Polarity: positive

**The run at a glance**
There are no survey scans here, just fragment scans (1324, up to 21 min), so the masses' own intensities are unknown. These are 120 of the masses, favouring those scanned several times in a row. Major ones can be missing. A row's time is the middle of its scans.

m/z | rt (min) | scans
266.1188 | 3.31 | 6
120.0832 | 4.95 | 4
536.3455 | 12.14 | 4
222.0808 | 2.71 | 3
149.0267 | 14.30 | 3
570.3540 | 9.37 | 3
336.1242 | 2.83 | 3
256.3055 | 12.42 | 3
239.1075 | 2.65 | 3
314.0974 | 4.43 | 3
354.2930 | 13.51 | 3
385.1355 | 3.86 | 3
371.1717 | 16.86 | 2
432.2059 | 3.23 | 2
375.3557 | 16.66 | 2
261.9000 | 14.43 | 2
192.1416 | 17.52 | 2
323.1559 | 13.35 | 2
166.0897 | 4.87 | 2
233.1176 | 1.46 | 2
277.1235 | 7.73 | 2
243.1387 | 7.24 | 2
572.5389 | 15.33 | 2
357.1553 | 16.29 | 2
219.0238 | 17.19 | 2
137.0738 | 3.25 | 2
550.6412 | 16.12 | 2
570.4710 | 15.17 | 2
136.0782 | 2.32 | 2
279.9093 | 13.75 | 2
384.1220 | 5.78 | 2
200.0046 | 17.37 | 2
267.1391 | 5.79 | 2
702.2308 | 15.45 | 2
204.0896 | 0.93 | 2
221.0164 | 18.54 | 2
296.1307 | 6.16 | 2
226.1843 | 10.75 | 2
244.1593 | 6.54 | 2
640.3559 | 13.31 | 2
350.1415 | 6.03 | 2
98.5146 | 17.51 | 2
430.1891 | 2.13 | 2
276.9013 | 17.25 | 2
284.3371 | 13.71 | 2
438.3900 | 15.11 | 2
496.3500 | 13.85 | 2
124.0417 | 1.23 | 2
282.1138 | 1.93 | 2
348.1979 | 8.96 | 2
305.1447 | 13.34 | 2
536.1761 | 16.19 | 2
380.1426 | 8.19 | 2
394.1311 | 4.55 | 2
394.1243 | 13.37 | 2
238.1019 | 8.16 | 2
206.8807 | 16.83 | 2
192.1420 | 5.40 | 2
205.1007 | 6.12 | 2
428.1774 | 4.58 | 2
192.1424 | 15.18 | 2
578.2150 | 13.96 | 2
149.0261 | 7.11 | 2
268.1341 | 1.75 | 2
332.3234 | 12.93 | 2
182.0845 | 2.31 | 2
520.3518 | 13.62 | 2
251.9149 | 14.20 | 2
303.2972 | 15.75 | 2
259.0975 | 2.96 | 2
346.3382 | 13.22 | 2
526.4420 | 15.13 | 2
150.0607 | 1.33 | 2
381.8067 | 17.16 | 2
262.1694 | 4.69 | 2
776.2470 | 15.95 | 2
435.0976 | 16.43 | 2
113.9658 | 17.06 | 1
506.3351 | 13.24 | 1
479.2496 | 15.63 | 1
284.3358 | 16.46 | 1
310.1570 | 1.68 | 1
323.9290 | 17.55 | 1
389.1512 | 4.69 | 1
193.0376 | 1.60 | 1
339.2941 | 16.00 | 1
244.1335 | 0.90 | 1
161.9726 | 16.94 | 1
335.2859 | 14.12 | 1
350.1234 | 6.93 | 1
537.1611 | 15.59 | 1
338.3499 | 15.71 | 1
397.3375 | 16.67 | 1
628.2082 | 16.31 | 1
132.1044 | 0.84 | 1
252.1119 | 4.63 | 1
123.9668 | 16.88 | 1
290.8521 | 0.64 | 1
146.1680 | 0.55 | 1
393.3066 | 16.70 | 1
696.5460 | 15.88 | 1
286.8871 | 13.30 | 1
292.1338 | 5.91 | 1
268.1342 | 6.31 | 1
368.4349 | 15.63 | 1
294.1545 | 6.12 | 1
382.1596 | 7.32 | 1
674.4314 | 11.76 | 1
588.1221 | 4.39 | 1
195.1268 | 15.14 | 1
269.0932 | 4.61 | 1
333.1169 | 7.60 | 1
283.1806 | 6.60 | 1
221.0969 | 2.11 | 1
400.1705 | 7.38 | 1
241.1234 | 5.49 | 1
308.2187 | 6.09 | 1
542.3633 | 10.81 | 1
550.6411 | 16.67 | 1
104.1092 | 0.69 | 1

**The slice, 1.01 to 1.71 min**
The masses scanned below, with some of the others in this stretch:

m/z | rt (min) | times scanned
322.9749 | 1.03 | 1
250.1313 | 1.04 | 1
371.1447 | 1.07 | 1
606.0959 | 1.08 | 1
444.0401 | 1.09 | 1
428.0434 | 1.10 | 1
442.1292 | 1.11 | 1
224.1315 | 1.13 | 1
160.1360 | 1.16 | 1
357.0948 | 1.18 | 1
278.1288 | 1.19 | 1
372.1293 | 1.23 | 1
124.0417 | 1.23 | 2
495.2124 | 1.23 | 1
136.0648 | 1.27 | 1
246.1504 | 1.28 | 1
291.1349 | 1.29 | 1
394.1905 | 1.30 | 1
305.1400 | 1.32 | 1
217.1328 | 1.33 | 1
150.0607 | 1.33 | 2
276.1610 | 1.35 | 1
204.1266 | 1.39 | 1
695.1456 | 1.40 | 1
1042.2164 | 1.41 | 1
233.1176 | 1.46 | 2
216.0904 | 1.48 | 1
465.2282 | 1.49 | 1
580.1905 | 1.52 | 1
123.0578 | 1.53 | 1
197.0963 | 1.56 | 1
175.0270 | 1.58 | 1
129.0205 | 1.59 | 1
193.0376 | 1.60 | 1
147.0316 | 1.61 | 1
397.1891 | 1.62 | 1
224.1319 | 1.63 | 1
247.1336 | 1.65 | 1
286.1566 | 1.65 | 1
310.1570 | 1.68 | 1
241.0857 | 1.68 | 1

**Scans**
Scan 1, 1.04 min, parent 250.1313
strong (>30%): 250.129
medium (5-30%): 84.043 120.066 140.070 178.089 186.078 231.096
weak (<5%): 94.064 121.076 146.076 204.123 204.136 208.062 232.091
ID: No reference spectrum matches. Ranked ion formulas (unconfirmed): C10H20NO6+, score 0.62. The first would be C10H19NO6 as [M+H]+. If C10H20NO6+: assigned product ions: 204.123 C9H18NO4+, 186.078 C8H12NO4+, 140.070 C7H10NO2+, 120.066 C4H10NO3+, 94.064 C6H8N+, 84.043 C4H6NO+. Neutral losses: CH2O2 to 204.123.

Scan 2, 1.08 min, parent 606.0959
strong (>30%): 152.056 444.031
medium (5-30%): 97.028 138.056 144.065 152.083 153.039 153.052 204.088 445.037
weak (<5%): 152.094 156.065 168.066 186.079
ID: Tentatively Guanosine diphosphate mannose, Nc1nc2c(ncn2C2OC(COP(=O)(O)OP(=O)(O)OC3OC(CO)C(O)C(O)C3O)C(O)C2O)c(=O)[nH]1 or a related isomer (C16H25N5O16P2, [M+H]+). This scan alone may not settle the call.
Peak formulas, by exact mass:
153.052 = C3H9N2O5+
144.065 = C6H10NO3+
138.056 = C7H8NO2+
97.028 = C5H5O2+
Ranked candidates for C16H25N5O16P2 [M+H]+:
Guanosine diphosphate mannose, Nc1nc2c(ncn2C2OC(COP(=O)(O)OP(=O)(O)OC3OC(CO)C(O)C(O)C3O)C(O)C2O)c(=O)[nH]1 (0.40)
N=c1nc(O)c2ncn(C3OC(COP(=O)(O)OP(=O)(O)OC4(CO)OCC(O)C(O)C4O)C(O)C3O)c2[nH]1 (0.03)
other (0.57)

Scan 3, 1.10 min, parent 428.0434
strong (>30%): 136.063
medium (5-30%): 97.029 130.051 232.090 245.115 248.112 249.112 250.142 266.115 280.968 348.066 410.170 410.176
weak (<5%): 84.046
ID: Likely Adenosine 5'-diphosphate, Nc1ncnc2c1ncn2C1OC(COP(=O)(O)OP(=O)(O)O)C(O)C1O or a close isomer (C10H15N5O10P2, [M+H]+).
Peak formulas, by exact mass:
130.051 = C5H8NO3+
97.029 = C5H5O2+
84.046 = C4H6NO+
Ranked candidates for C10H15N5O10P2 [M+H]+:
Adenosine 5'-diphosphate, Nc1ncnc2c1ncn2C1OC(COP(=O)(O)OP(=O)(O)O)C(O)C1O (0.36)
Nc1ncnc2c1ncn2C1OC(CO)C(OP(=O)(O)OP(=O)(O)O)C1O (0.08)
adenosine-2'-5'-diphosphate, Nc1ncnc2c1ncn2C1OC(COP(=O)(O)O)C(O)C1OP(=O)(O)O (0.06)
Adenosine 3',5'-diphosphate, Nc1ncnc2c1ncn2C1OC(COP(=O)(O)O)C(OP(=O)(O)O)C1O (0.05)
other (0.45)

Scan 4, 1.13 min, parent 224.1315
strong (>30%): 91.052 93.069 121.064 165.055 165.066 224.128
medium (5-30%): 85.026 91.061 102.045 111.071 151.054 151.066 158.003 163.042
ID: Tentative composition C12H18NO3+.

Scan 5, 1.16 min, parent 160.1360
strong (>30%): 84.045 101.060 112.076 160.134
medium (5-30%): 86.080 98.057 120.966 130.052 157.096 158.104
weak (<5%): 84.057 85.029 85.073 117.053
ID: Tentative composition C8H18NO2+.
Peak formulas, by exact mass:
160.134 = C8H18NO2+ (precursor)
112.076 = C6H10NO+
101.060 = C5H9O2+ (loss of C3H9N)
85.029 = C4H5O2+
84.045 = C4H6NO+
Ranked candidates for C8H18NO2 [M]+:
methacholine, CC(=O)OC(C)C[N+](C)(C)C (0.10)
other (0.90)

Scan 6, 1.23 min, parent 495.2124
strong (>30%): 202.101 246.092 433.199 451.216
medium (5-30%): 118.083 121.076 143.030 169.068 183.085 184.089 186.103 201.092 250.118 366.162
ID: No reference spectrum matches. Formula: undetermined. Neutral losses: CO2 to 451.216, C5H7NO3 to 366.162.

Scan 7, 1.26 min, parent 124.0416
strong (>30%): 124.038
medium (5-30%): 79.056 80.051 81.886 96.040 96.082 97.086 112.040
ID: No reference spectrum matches. Formula: undetermined. Neutral losses: CO2 to 80.051. Low-mass fragments fit 80.051 C5H6N+.

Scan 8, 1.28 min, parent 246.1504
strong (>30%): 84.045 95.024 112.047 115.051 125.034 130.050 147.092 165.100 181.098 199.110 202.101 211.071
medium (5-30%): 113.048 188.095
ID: Tentative composition C15H20NO2+. Some main peaks are unassigned, so the spectrum may be mixed.

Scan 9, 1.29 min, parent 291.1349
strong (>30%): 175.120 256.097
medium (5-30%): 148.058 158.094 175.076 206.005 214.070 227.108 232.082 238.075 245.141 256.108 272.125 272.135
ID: Tentative composition C10H19N4O6+. This scan alone may not settle the call.

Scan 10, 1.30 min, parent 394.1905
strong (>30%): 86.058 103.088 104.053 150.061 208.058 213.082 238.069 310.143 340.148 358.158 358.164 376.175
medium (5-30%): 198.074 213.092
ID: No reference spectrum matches. Formula: undetermined. Neutral losses: H2O to 376.175, 2 H2O to 358.164. Low-mass fragments fit 103.088 C4H11N2O+.

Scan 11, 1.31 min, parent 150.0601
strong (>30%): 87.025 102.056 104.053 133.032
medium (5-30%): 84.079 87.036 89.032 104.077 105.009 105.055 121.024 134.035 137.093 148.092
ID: Likely formula C5H11NO2S ([M+H]+, ion C5H12NO2S+). Class: Carboxylic acids and derivatives.
Peak formulas, by exact mass:
133.032 = C5H9O2S+ (loss of NH3)
104.053 = C4H10NS+ (loss of CH2O2)
102.056 = C4H8NO2+ (loss of CH4S)
87.025 = C4H7S+ (loss of CH5NO2)
84.079 = C5H10N+ (loss of H2O2S)
Ranked candidates for C5H11NO2S [M+H]+:
Methionine, CSCCC(N)C(=O)O (0.36)
other (0.64)

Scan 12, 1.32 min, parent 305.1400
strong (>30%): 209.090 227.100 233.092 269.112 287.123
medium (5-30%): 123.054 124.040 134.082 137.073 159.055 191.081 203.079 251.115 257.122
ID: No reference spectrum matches. Formula: undetermined.

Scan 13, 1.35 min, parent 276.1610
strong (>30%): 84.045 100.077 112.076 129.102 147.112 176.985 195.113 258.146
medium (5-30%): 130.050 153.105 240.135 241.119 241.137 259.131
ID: Tentative composition C11H22N3O5+. This scan alone may not settle the call.
Peak formulas, by exact mass:
259.131 = C11H19N2O5+ (loss of NH3)
258.146 = C11H20N3O4+ (loss of H2O)
241.119 = C11H17N2O4+ (loss of H2O + NH3)
240.135 = C11H18N3O3+ (loss of 2 H2O)
195.113 = C10H15N2O2+
147.112 = C6H15N2O2+ (loss of C5H7NO3)
130.050 = C5H8NO3+ (loss of C6H14N2O2)
129.102 = C6H13N2O+ (loss of C5H9NO4)
112.076 = C6H10NO+ (loss of C5H12N2O4)
100.077 = C5H10NO+ (loss of C6H12N2O4)
84.045 = C4H6NO+ (loss of C7H16N2O4)
Ranked candidates for C11H21N3O5 [M+H]+:
NC(CCCCNC(=O)CCC(N)C(=O)O)C(=O)O (0.05)
H-Glu-Lys-OH, NCCCCC(NC(=O)C(N)CCC(=O)O)C(=O)O (0.05)
other (0.90)

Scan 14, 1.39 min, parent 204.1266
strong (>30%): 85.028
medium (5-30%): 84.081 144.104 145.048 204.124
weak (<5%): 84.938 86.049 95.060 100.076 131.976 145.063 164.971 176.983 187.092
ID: The ion is C9H18NO4+. Class: Carboxylic acids and derivatives. This scan alone may not settle the call.
Peak formulas, by exact mass:
204.124 = C9H18NO4+ (precursor)
145.048 = C6H9O4+ (loss of C3H9N)
85.028 = C4H5O2+ (loss of C5H13NO2)
84.081 = C5H10N+ (loss of C4H8O4)

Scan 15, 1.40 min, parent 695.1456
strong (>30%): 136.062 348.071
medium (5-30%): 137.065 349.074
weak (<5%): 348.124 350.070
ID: Tentative composition C20H29N10O14P2+. This scan alone may not settle the call.

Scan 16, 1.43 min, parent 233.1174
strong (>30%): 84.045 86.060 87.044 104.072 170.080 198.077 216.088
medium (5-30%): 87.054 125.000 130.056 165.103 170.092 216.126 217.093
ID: Tentative composition C9H17N2O5+. Class: Carboxylic acids and derivatives.
Peak formulas, by exact mass:
216.088 = C9H14NO5+ (loss of NH3)
198.077 = C9H12NO4+ (loss of H2O + NH3)
170.080 = C8H12NO3+ (loss of CH5NO2)
125.000 = C4HN2O3+
104.072 = C4H10NO2+ (loss of C5H7NO3)
87.054 = C3H7N2O+ (loss of C6H10O4)
87.044 = C4H7O2+ (loss of C5H10N2O3)
86.060 = C4H8NO+ (loss of C5H9NO4)
84.045 = C4H6NO+ (loss of C5H11NO4)
Ranked candidates for C9H16N2O5 [M+H]+:
gamma-Glutamyl-GABA, NC(CCC(=O)NCCCC(=O)O)C(=O)O (0.39)
gamma-Glutamyl-2-aminobutyric acid, CCC(NC(=O)CCC(N)C(=O)O)C(=O)O (0.05)
other (0.56)

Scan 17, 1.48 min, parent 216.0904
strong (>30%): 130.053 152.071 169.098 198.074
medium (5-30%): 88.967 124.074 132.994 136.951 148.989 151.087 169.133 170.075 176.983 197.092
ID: Tentative composition C9H14NO5+. This scan alone may not settle the call.

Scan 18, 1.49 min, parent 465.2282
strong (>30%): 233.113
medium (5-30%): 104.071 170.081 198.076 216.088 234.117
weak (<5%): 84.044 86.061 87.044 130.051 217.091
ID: Likely formula C9H16N2O5 ([2M+H]+, ion C18H33N4O10+). This ion alone may not settle the call.
Peak formulas, by exact mass:
233.113 = C9H17N2O5+
216.088 = C9H14NO5+
198.076 = C9H12NO4+
170.081 = C8H12NO3+
130.051 = C5H8NO3+
104.071 = C4H10NO2+
84.044 = C4H6NO+

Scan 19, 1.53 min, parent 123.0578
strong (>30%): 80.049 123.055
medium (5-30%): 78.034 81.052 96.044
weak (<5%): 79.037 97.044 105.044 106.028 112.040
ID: Nicotinamide, NC(=O)c1cccnc1; C6H6N2O, [M+H]+. No standard was run. Class: Pyridines and derivatives.
Peak formulas, by exact mass:
123.055 = C6H7N2O+ (precursor)
106.028 = C6H4NO+ (loss of NH3)
105.044 = C6H5N2+ (loss of H2O)
96.044 = C5H6NO+ (loss of HCN)
80.049 = C5H6N+ (loss of HNCO)
78.034 = C5H4N+ (loss of CH3NO)
Ranked candidates for C6H6N2O [M+H]+:
Nicotinamide, NC(=O)c1cccnc1 (0.90)
other (0.10)

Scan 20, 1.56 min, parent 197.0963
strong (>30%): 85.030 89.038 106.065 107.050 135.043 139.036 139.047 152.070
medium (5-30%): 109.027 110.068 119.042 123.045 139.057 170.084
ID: Elutes with scan 18, and the two masses fit one molecule, C9H16N2O5, as [2M+H]+ there and [M+H-2H2O]+ here. Without that clue: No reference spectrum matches. Formula: undetermined. Neutral losses: HCN to 170.084.

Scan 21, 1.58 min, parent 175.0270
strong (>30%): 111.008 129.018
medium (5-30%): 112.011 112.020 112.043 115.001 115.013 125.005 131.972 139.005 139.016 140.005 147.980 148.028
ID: Likely formula C6H6O6 ([M+H]+, ion C6H7O6+).
Peak formulas, by exact mass:
129.018 = C5H5O4+ (loss of CH2O2)
115.001 = C4H3O4+ (loss of C2H4O2)
111.008 = C5H3O3+ (loss of CH2O2 + H2O)

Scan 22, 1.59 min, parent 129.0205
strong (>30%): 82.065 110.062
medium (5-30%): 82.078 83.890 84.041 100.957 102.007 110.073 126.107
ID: Tentative composition C5H5O4+. This ion alone may not settle the call. Some main peaks are unassigned, so the spectrum may be mixed.

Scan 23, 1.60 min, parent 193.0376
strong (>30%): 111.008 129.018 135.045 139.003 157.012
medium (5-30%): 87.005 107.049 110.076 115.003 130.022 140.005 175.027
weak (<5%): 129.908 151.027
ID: [M+H]+ of C6H8O7; best candidate, uncertain: Citric acid, O=C(O)CC(O)(CC(=O)O)C(=O)O. This scan alone may not settle the call.
Peak formulas, by exact mass:
157.012 = C6H5O5+ (loss of 2 H2O)
129.018 = C5H5O4+ (loss of CH2O2 + H2O)
115.003 = C4H3O4+ (loss of C2H6O3)
111.008 = C5H3O3+
Ranked candidates for C6H8O7 [M+H]+:
Citric acid, O=C(O)CC(O)(CC(=O)O)C(=O)O (0.53)
other (0.47)

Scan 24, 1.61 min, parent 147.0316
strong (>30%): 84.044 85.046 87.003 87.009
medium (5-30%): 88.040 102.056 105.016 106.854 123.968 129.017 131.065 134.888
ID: Tentative composition C5H7O5+. This scan alone may not settle the call. Some main peaks are unassigned, so the spectrum may be mixed.

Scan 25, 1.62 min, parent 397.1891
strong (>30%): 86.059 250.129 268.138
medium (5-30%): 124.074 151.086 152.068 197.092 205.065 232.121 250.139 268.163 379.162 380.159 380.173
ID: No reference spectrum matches. Formula: undetermined. Neutral losses: NH3 to 380.159. Low-mass fragments fit 86.059 C4H8NO+.

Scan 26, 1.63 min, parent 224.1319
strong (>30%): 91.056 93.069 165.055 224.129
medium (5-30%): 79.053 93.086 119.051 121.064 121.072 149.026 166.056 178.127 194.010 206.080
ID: Tentative composition C12H18NO3+.
Peak formulas, by exact mass:
224.129 = C12H18NO3+ (precursor)
165.055 = C9H9O3+ (loss of C3H9N)
121.064 = C8H9O+ (loss of C4H9NO2)
119.051 = C8H7O+ (loss of C4H11NO2)
93.069 = C7H9+ (loss of C5H9NO3)
91.056 = C7H7+ (loss of C5H11NO3)
79.053 = C6H7+ (loss of C6H11NO3)

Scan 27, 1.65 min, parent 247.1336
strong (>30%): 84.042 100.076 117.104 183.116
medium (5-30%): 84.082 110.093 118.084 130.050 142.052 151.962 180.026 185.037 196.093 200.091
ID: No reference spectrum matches. Formula: undetermined. Neutral losses: CH2O2 + H2O to 183.116. Low-mass fragments fit 84.082 C5H10N+. Often a marker: 84.082 (lysine or pipecolate immonium); isomers are possible.

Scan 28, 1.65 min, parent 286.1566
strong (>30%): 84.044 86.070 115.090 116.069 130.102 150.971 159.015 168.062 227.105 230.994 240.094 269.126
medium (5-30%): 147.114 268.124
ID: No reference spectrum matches. Ranked ion formulas (unconfirmed): C16H20N3O2+, score 0.42. Neutral losses: NH3 to 269.126. Low-mass fragments fit 116.069 C5H10NO2+.

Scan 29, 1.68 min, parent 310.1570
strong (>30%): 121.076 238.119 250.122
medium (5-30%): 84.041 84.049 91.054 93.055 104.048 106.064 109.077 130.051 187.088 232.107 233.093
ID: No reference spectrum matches. Formula: undetermined. Neutral losses: C6H6 to 232.107. Low-mass fragments fit 109.077 C6H9N2+.

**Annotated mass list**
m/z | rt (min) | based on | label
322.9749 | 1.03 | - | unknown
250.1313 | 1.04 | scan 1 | unknown
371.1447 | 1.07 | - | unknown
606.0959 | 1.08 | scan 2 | tentatively Guanosine diphosphate mannose or an isomer, C16H25N5O16P2 [M+H]+
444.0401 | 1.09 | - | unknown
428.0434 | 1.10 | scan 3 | likely Adenosine 5'-diphosphate or an isomer, C10H15N5O10P2 [M+H]+
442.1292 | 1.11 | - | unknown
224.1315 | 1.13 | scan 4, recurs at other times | tentatively C12H18NO3+ (perhaps background, or a peak's tail)
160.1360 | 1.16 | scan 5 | tentatively C8H18NO2+
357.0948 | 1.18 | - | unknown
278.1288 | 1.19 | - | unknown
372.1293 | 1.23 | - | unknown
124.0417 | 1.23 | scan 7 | unknown
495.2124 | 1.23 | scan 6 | unknown
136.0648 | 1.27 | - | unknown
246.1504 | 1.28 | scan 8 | tentatively C15H20NO2+ (the spectrum may be mixed)
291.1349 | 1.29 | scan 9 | tentatively C10H19N4O6+
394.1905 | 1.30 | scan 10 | unknown
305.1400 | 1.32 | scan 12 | unknown
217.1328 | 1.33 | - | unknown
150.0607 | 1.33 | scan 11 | probably C5H11NO2S [M+H]+
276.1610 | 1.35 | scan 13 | tentatively C11H22N3O5+
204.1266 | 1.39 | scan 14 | probably C9H18NO4+
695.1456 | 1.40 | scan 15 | tentatively C20H29N10O14P2+
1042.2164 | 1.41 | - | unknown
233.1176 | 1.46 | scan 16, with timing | probably [M+H]+ of the molecule that gives 465.2282 (C9H16N2O5)
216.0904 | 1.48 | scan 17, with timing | probably [M+H-NH3]+ of the molecule that gives 465.2282 (C9H16N2O5)
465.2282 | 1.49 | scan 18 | probably C9H16N2O5 [2M+H]+
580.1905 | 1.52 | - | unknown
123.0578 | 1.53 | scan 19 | Nicotinamide, C6H6N2O [M+H]+
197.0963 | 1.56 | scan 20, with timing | probably [M+H-2H2O]+ of the molecule that gives 465.2282 (C9H16N2O5)
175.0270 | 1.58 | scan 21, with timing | probably [M+H-H2O]+ of the molecule that gives 193.0376 (tentatively Citric acid)
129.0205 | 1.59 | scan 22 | tentatively C5H5O4+ (the spectrum may be mixed)
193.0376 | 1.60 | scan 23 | tentatively Citric acid, C6H8O7 [M+H]+
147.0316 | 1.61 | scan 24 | tentatively C5H7O5+ (the spectrum may be mixed)
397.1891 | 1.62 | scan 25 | unknown
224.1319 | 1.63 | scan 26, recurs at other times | tentatively C12H18NO3+ (perhaps background, or a peak's tail)
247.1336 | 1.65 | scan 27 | unknown
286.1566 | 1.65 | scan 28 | unknown
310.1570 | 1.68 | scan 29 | unknown
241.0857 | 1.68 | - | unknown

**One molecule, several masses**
- At 1.49 min, 4 masses probably come from one molecule, C9H16N2O5: 465.2282 [2M+H]+, 233.1176 [M+H]+, 197.0963 [M+H-2H2O]+ and 216.0904 [M+H-NH3]+.
- At 1.60 min, 2 masses probably come from one molecule, tentatively Citric acid (C6H8O7): 193.0376 [M+H]+ and 175.0270 [M+H-H2O]+.